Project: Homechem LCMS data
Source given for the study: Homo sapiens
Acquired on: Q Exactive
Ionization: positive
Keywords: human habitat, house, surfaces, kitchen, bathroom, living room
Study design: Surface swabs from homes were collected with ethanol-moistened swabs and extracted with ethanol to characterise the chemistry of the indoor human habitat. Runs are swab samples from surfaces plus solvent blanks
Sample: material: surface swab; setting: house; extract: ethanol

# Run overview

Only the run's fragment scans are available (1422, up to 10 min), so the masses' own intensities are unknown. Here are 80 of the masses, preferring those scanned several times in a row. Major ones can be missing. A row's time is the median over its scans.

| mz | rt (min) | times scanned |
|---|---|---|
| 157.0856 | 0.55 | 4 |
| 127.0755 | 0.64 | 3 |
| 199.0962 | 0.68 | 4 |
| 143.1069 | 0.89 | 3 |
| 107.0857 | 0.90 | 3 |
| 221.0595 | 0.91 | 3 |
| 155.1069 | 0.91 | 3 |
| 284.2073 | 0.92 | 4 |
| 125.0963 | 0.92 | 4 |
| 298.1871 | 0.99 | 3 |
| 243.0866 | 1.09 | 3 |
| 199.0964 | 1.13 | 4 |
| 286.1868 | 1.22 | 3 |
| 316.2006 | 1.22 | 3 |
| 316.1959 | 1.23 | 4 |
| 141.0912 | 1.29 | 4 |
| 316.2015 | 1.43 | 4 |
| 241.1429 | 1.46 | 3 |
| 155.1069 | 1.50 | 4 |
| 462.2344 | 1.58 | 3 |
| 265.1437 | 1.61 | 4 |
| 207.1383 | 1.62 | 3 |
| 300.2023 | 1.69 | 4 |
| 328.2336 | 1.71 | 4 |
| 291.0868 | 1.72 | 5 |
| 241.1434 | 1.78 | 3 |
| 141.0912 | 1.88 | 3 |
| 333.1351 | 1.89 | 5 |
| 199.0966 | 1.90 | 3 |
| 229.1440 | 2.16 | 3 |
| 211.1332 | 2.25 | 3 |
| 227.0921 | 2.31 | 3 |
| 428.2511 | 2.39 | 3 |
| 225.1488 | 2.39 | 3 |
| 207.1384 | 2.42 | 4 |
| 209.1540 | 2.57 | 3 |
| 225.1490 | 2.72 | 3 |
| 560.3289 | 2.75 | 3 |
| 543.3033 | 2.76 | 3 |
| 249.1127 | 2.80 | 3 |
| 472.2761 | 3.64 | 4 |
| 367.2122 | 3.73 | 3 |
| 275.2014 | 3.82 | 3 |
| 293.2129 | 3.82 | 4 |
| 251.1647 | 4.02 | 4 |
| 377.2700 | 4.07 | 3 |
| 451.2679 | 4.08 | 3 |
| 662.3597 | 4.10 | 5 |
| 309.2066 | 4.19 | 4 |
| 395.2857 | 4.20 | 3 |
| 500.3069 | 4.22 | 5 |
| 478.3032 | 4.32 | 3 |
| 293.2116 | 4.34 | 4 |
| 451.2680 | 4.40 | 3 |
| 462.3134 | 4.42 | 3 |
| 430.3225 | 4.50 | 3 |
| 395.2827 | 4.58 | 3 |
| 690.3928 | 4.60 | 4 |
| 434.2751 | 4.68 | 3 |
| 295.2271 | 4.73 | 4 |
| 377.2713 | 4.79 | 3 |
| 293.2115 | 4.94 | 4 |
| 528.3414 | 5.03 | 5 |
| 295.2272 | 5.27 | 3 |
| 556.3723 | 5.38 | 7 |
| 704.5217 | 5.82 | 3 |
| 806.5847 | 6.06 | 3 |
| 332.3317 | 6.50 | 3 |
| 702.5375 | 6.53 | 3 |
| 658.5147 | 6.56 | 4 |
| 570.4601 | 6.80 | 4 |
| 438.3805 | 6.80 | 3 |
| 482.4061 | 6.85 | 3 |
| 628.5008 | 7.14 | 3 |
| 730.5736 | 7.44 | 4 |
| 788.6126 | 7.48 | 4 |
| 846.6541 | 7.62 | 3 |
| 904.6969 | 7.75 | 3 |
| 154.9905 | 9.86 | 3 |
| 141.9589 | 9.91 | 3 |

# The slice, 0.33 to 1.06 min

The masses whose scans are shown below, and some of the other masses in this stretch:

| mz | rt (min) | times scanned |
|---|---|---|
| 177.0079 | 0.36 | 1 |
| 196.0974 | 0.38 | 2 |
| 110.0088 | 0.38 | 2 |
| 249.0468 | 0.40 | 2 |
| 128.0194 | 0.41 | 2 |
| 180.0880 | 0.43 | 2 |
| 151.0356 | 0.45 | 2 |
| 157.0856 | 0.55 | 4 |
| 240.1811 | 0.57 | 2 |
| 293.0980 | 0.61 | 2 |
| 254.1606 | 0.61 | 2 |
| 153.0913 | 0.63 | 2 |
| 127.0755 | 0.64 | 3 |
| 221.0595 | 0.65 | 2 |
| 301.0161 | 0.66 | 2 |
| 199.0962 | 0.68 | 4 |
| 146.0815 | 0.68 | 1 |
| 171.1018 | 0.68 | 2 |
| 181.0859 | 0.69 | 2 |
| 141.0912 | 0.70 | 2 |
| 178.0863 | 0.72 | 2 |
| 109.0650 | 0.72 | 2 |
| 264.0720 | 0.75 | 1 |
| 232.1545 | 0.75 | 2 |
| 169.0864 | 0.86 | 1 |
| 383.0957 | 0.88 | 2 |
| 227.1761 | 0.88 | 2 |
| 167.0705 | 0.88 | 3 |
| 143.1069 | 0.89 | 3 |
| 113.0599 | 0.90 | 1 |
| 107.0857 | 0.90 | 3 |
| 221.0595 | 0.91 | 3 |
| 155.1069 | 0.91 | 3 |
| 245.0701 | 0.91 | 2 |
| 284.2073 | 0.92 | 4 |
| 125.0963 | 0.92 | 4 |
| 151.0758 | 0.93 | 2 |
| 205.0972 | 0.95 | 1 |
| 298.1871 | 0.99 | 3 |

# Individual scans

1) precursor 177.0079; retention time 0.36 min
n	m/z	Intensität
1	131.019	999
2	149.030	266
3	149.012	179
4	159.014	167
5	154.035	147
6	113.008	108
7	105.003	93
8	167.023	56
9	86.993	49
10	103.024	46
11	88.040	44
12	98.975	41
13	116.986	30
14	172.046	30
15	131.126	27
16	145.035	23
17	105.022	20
Likely metal adduct ion. A better scan would help confirm this. Estimated probability 0.95.

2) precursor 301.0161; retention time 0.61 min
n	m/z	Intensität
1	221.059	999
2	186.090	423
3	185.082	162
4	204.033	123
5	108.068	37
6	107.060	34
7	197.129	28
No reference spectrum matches. Candidate ion formulas, none certain: C10H10ClN4O3S+, score 0.34. Neutral losses: SO3 to 221.059.

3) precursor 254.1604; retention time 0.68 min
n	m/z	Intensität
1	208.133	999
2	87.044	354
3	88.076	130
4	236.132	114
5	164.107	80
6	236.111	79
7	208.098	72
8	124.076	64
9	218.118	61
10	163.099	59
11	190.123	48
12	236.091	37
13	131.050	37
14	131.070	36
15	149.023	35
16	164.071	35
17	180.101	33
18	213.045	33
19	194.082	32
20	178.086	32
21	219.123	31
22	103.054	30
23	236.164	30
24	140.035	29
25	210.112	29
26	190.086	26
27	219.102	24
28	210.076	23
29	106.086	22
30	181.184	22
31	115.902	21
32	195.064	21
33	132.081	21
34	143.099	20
Tentative composition C10H24NO6+. This ion alone may not settle the call.

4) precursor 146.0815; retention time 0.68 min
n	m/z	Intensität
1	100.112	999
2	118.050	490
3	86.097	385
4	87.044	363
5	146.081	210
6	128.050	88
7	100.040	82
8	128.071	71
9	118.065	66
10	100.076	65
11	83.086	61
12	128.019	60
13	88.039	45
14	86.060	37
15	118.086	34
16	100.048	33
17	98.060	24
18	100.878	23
C6H12NO3+; most likely C6H11NO3 as [M+H]+. No structure assigned. Estimated probability 0.91.
Annotated peaks: 87.044 C4H7O2+; 88.039 C3H6NO2+; 100.040 C4H6NO2+; 100.076 C5H10NO+; 118.050 C4H8NO3+; 128.071 C6H10NO2+; 146.081 C6H12NO3+ (precursor)

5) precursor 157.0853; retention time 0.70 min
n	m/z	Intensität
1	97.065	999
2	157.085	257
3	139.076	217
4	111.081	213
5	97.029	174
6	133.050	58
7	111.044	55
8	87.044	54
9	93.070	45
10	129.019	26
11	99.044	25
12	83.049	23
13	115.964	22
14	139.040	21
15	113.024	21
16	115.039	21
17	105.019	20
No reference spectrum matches. No confident formula. Neutral losses: H2O to 139.076, CH2O2 to 111.081, C2H4O2 to 97.065. Fragments with one fitting formula: 111.081 C7H11O+, 111.044 C6H7O2+, 97.065 C6H9O+, 97.029 C5H5O2+, 87.044 C4H7O2+.

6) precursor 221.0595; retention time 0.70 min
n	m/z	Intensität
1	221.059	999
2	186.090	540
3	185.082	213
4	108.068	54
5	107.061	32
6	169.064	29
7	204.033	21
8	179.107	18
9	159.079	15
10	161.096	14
The ion is C10H10ClN4+. A better scan would help confirm this. Estimated probability 0.98.
Annotated peaks: 107.061 C6H7N2+; 108.068 C6H8N2+•; 185.082 C10H9N4+; 186.090 C10H10N4+•; 221.059 C10H10ClN4+ (precursor)

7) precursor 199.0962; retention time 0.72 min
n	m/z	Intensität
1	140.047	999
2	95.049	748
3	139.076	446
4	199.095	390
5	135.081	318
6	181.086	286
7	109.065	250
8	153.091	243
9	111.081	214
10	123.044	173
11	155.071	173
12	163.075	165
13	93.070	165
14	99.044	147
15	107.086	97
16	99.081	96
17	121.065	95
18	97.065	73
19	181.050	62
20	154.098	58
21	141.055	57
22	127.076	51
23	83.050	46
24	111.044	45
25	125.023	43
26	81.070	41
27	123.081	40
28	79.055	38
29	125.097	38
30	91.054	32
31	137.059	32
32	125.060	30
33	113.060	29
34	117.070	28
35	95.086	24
C10H15O4+; most likely C10H14O4 as [M+H]+. No structure assigned. A better scan would help confirm this. Estimated probability 0.77.
Annotated peaks: 81.070 C6H9+; 83.050 C5H7O+; 93.070 C7H9+; 95.049 C6H7O+; 97.065 C6H9O+; 99.044 C5H7O2+; 99.081 C6H11O+; 107.086 C8H11+; 109.065 C7H9O+; 111.044 C6H7O2+; 111.081 C7H11O+; 121.065 C8H9O+; 123.044 C7H7O2+; 123.081 C8H11O+; 125.023 C6H5O3+; 127.076 C7H11O2+; 135.081 C9H11O+; 139.076 C8H11O2+; 140.047 C7H8O3+•; 141.055 C7H9O3+; 153.091 C9H13O2+; 155.071 C8H11O3+; 163.075 C10H11O2+; 181.086 C10H13O3+; 199.095 C10H15O4+ (precursor)

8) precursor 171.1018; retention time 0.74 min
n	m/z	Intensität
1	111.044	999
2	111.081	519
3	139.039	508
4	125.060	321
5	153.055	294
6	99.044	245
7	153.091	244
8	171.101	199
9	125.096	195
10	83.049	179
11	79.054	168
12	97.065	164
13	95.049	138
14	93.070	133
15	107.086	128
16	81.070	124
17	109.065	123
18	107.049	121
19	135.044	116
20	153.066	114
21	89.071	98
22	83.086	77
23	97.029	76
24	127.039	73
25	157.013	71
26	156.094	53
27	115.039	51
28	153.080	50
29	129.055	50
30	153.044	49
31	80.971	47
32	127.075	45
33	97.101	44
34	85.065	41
C9H15O3+; most likely C9H14O3 as [M+H]+. No structure assigned. Estimated probability 0.79.
Annotated peaks: 79.054 C6H7+; 81.070 C6H9+; 83.049 C5H7O+; 83.086 C6H11+; 85.065 C5H9O+; 93.070 C7H9+; 95.049 C6H7O+; 97.029 C5H5O2+; 97.065 C6H9O+; 97.101 C7H13+; 99.044 C5H7O2+; 107.049 C7H7O+; 107.086 C8H11+; 109.065 C7H9O+; 111.044 C6H7O2+; 111.081 C7H11O+; 115.039 C5H7O3+; 125.060 C7H9O2+; 125.096 C8H13O+; 127.039 C6H7O3+; 127.075 C7H11O2+; 129.055 C6H9O3+; 153.091 C9H13O2+; 171.101 C9H15O3+ (precursor)

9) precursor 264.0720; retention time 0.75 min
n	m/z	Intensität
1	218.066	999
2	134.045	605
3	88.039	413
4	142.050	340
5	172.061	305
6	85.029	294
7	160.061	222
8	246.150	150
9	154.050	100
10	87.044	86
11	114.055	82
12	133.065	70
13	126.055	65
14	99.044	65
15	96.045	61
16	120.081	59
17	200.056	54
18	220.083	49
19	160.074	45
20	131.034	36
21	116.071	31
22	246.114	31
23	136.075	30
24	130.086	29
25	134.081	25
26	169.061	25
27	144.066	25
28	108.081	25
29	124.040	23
Tentatively 2-[bis(carboxymethyl)amino]pentanedioic acid, O=C(O)CCC(C(=O)O)N(CC(=O)O)CC(=O)O (C9H13NO8, [M+H]+). Estimated probability 0.52.
Annotated peaks: 85.029 C4H5O2+; 87.044 C4H7O2+; 88.039 C3H6NO2+; 96.045 C5H6NO+; 99.044 C5H7O2+; 114.055 C5H8NO2+; 126.055 C6H8NO2+; 134.045 C4H8NO4+; 142.050 C6H8NO3+; 154.050 C7H8NO3+; 160.061 C6H10NO4+; 172.061 C7H10NO4+; 200.056 C8H10NO5+; 218.066 C8H12NO6+; 220.083 C8H14NO6+
Ranked candidates for C9H13NO8 [M+H]+: 2-[bis(carboxymethyl)amino]pentanedioic acid, O=C(O)CCC(C(=O)O)N(CC(=O)O)CC(=O)O, p=52%; 2-[bis(formyloxymethyl)amino]pentanedioic acid, O=COCN(COC=O)C(CCC(=O)O)C(=O)O, p=5%; something else, p=43%

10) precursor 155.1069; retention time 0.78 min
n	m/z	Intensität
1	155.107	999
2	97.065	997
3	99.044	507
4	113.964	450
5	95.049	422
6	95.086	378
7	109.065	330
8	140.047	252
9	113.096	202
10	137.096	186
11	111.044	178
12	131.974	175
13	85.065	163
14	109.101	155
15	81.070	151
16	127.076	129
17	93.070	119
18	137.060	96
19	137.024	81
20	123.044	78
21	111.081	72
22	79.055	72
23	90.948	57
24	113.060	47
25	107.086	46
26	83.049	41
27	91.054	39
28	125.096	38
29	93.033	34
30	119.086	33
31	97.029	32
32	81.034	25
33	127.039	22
C9H15O2+; most likely C9H14O2 as [M+H]+. No structure assigned. Estimated probability 0.85.
Annotated peaks: 79.055 C6H7+; 81.070 C6H9+; 83.049 C5H7O+; 85.065 C5H9O+; 93.070 C7H9+; 95.049 C6H7O+; 95.086 C7H11+; 97.065 C6H9O+; 99.044 C5H7O2+; 107.086 C8H11+; 109.065 C7H9O+; 109.101 C8H13+; 111.044 C6H7O2+; 111.081 C7H11O+; 113.060 C6H9O2+; 113.096 C7H13O+; 127.076 C7H11O2+; 137.096 C9H13O+; 155.107 C9H15O2+ (precursor)

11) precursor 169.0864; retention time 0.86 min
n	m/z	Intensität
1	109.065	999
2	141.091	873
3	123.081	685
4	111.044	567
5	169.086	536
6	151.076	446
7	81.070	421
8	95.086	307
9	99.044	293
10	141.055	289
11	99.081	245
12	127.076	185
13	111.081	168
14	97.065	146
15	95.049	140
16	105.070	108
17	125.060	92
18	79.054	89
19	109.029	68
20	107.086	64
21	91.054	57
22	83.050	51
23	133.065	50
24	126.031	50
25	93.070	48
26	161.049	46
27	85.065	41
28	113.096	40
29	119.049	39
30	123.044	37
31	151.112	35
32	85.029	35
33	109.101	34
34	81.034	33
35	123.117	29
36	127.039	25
The ion is C9H13O3+. Estimated probability 1.00.
Annotated peaks: 79.054 C6H7+; 81.070 C6H9+; 83.050 C5H7O+; 85.065 C5H9O+; 91.054 C7H7+; 93.070 C7H9+; 95.049 C6H7O+; 95.086 C7H11+; 97.065 C6H9O+; 99.044 C5H7O2+; 99.081 C6H11O+; 105.070 C8H9+; 107.086 C8H11+; 109.029 C6H5O2+; 109.065 C7H9O+; 111.044 C6H7O2+; 111.081 C7H11O+; 113.096 C7H13O+; 123.081 C8H11O+; 125.060 C7H9O2+; 127.076 C7H11O2+; 133.065 C9H9O+; 141.055 C7H9O3+; 141.091 C8H13O2+; 151.076 C9H11O2+; 169.086 C9H13O3+ (precursor)

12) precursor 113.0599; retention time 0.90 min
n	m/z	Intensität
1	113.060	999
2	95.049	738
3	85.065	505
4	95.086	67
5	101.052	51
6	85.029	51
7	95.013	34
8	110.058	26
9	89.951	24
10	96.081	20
C6H9O2+; most likely C6H8O2 as [M+H]+. No structure assigned. Estimated probability 0.92.
Annotated peaks: 85.029 C4H5O2+; 85.065 C5H9O+; 95.049 C6H7O+; 113.060 C6H9O2+ (precursor)
Ranked candidates for C6H8O2 [M+H]+: 3-Methyl-1,2-cyclopentanedione, CC1CCC(=O)C1=O, p=13%; 4-methyl-2-oxopent-3-enal, CC(C)=CC(=O)C=O, p=6%; 2-methylpent-2-enedial, CC(C=O)=CCC=O, p=3%; something else, p=78%

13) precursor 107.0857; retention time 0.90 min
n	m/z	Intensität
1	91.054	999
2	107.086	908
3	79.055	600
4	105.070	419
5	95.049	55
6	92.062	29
The ion is C8H11+. Estimated probability 1.00.
Annotated peaks: 79.055 C6H7+; 91.054 C7H7+; 107.086 C8H11+ (precursor)
Ranked candidates for C8H12O [M+H-H2O]+: 2,5-dimethylcyclohexa-2,4-dien-1-ol, CC1=CC=C(C)C(O)C1, p=7%; 1,5-dimethylcyclohexa-2,4-dien-1-ol, CC1=CC=CC(C)(O)C1, p=6%; 1,4-dimethylcyclohexa-2,4-dien-1-ol, CC1=CCC(C)(O)C=C1, p=5%; something else, p=82%

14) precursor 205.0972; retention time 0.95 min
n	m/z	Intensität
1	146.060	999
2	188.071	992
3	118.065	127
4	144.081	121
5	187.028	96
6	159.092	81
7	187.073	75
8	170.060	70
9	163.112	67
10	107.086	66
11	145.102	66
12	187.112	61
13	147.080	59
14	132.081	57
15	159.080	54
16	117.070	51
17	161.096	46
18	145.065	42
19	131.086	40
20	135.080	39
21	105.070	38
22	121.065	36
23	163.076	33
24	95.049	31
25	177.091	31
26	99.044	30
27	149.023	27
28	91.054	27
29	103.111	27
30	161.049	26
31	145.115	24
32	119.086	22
Level 3: C11H12N2O2 | [M+H]+ | Tryptophan or isomer | NC(Cc1c[nH]c2ccccc12)C(=O)O Could also be O=C(O)CNCc1c[nH]c2ccccc12.
Annotated peaks: 118.065 C8H8N+; 132.081 C9H10N+; 144.081 C10H10N+; 146.060 C9H8NO+; 159.092 C10H11N2+; 170.060 C11H8NO+; 188.071 C11H10NO2+

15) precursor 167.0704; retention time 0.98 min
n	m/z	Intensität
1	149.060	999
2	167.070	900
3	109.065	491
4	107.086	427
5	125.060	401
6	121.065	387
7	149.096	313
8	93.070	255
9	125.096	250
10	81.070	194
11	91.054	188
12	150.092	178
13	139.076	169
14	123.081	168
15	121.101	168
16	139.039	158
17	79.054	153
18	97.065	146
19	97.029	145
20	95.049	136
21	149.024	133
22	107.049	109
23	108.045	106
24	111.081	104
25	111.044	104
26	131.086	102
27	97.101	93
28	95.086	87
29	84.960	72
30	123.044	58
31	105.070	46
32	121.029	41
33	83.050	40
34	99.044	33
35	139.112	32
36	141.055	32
The ion is C9H11O3+. Estimated probability 1.00.
Annotated peaks: 79.054 C6H7+; 81.070 C6H9+; 91.054 C7H7+; 93.070 C7H9+; 95.049 C6H7O+; 95.086 C7H11+; 97.029 C5H5O2+; 97.065 C6H9O+; 105.070 C8H9+; 107.049 C7H7O+; 109.065 C7H9O+; 111.044 C6H7O2+; 111.081 C7H11O+; 121.029 C7H5O2+; 121.065 C8H9O+; 123.044 C7H7O2+; 123.081 C8H11O+; 125.060 C7H9O2+; 139.039 C7H7O3+; 139.076 C8H11O2+; 149.060 C9H9O2+; 167.070 C9H11O3+ (precursor)

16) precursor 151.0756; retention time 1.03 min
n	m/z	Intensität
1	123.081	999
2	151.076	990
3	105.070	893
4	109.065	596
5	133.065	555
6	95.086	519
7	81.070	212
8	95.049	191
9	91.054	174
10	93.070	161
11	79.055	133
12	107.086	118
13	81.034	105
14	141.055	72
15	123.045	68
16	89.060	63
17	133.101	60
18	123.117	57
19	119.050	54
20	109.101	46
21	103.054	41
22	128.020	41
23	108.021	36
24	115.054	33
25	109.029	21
The ion is C9H11O2+. Estimated probability 1.00.
Annotated peaks: 79.055 C6H7+; 81.034 C5H5O+; 81.070 C6H9+; 91.054 C7H7+; 93.070 C7H9+; 95.049 C6H7O+; 95.086 C7H11+; 103.054 C8H7+; 105.070 C8H9+; 107.086 C8H11+; 109.065 C7H9O+; 119.050 C8H7O+; 123.045 C7H7O2+; 123.081 C8H11O+; 133.065 C9H9O+; 151.076 C9H11O2+ (precursor)

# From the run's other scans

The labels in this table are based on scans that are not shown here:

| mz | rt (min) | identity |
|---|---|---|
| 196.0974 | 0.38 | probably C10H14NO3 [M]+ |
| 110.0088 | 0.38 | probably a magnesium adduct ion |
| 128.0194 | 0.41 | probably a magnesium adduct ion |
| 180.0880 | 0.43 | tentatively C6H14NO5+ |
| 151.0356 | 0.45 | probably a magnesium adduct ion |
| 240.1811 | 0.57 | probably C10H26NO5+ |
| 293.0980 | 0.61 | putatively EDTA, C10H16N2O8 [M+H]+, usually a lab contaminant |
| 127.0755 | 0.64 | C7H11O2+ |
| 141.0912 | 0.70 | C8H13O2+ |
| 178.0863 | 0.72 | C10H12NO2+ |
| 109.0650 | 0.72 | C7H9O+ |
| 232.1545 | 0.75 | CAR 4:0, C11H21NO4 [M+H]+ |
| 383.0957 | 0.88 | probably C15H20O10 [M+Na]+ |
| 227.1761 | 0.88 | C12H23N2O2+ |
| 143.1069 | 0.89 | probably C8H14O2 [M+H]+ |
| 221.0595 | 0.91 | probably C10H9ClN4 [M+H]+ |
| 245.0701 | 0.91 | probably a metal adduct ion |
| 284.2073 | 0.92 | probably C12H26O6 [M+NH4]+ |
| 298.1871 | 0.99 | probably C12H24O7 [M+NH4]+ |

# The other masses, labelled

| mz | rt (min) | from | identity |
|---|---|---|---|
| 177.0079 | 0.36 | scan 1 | probably a metal adduct ion |
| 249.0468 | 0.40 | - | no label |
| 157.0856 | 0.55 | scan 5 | no label |
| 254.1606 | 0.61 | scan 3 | tentatively C10H24NO6+ |
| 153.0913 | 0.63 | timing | probably [M+H-H2O]+ of the molecule that gives 171.1018 (C9H14O3) |
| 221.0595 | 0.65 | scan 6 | probably C10H10ClN4+ |
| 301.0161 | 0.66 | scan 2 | no label |
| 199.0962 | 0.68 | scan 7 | probably C10H14O4 [M+H]+ |
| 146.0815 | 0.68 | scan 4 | probably C6H11NO3 [M+H]+ |
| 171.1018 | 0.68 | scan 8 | probably C9H14O3 [M+H]+ |
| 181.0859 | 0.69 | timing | probably [M+H-H2O]+ of the molecule that gives 199.0962 (C10H14O4) |
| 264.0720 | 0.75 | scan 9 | tentatively 2-[bis(carboxymethyl)amino]pentanedioic acid, C9H13NO8 [M+H]+ |
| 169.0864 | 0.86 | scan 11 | C9H13O3+ |
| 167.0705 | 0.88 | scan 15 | C9H11O3+ |
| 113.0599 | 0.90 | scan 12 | probably C6H8O2 [M+H]+ |
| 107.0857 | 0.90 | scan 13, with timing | probably [M+H-2H2O]+ of the molecule that gives 143.1069 (C8H14O2) |
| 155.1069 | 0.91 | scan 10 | probably C9H14O2 [M+H]+ |
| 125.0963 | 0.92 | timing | probably [M+H-H2O]+ of the molecule that gives 143.1069 (C8H14O2) |
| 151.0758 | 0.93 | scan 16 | C9H11O2+ |
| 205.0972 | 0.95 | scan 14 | tentatively Tryptophan or an isomer, C11H12N2O2 [M+H]+ |

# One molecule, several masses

- At 0.68 min, 2 masses probably come from one molecule, C10H14O4: 199.0962 [M+H]+ and 181.0859 [M+H-H2O]+.
- At 0.68 min, 2 masses probably come from one molecule, C9H14O3: 171.1018 [M+H]+ and 153.0913 [M+H-H2O]+.
- At 0.89 min, 3 masses probably come from one molecule, C8H14O2: 143.1069 [M+H]+, 125.0963 [M+H-H2O]+ and 107.0857 [M+H-2H2O]+.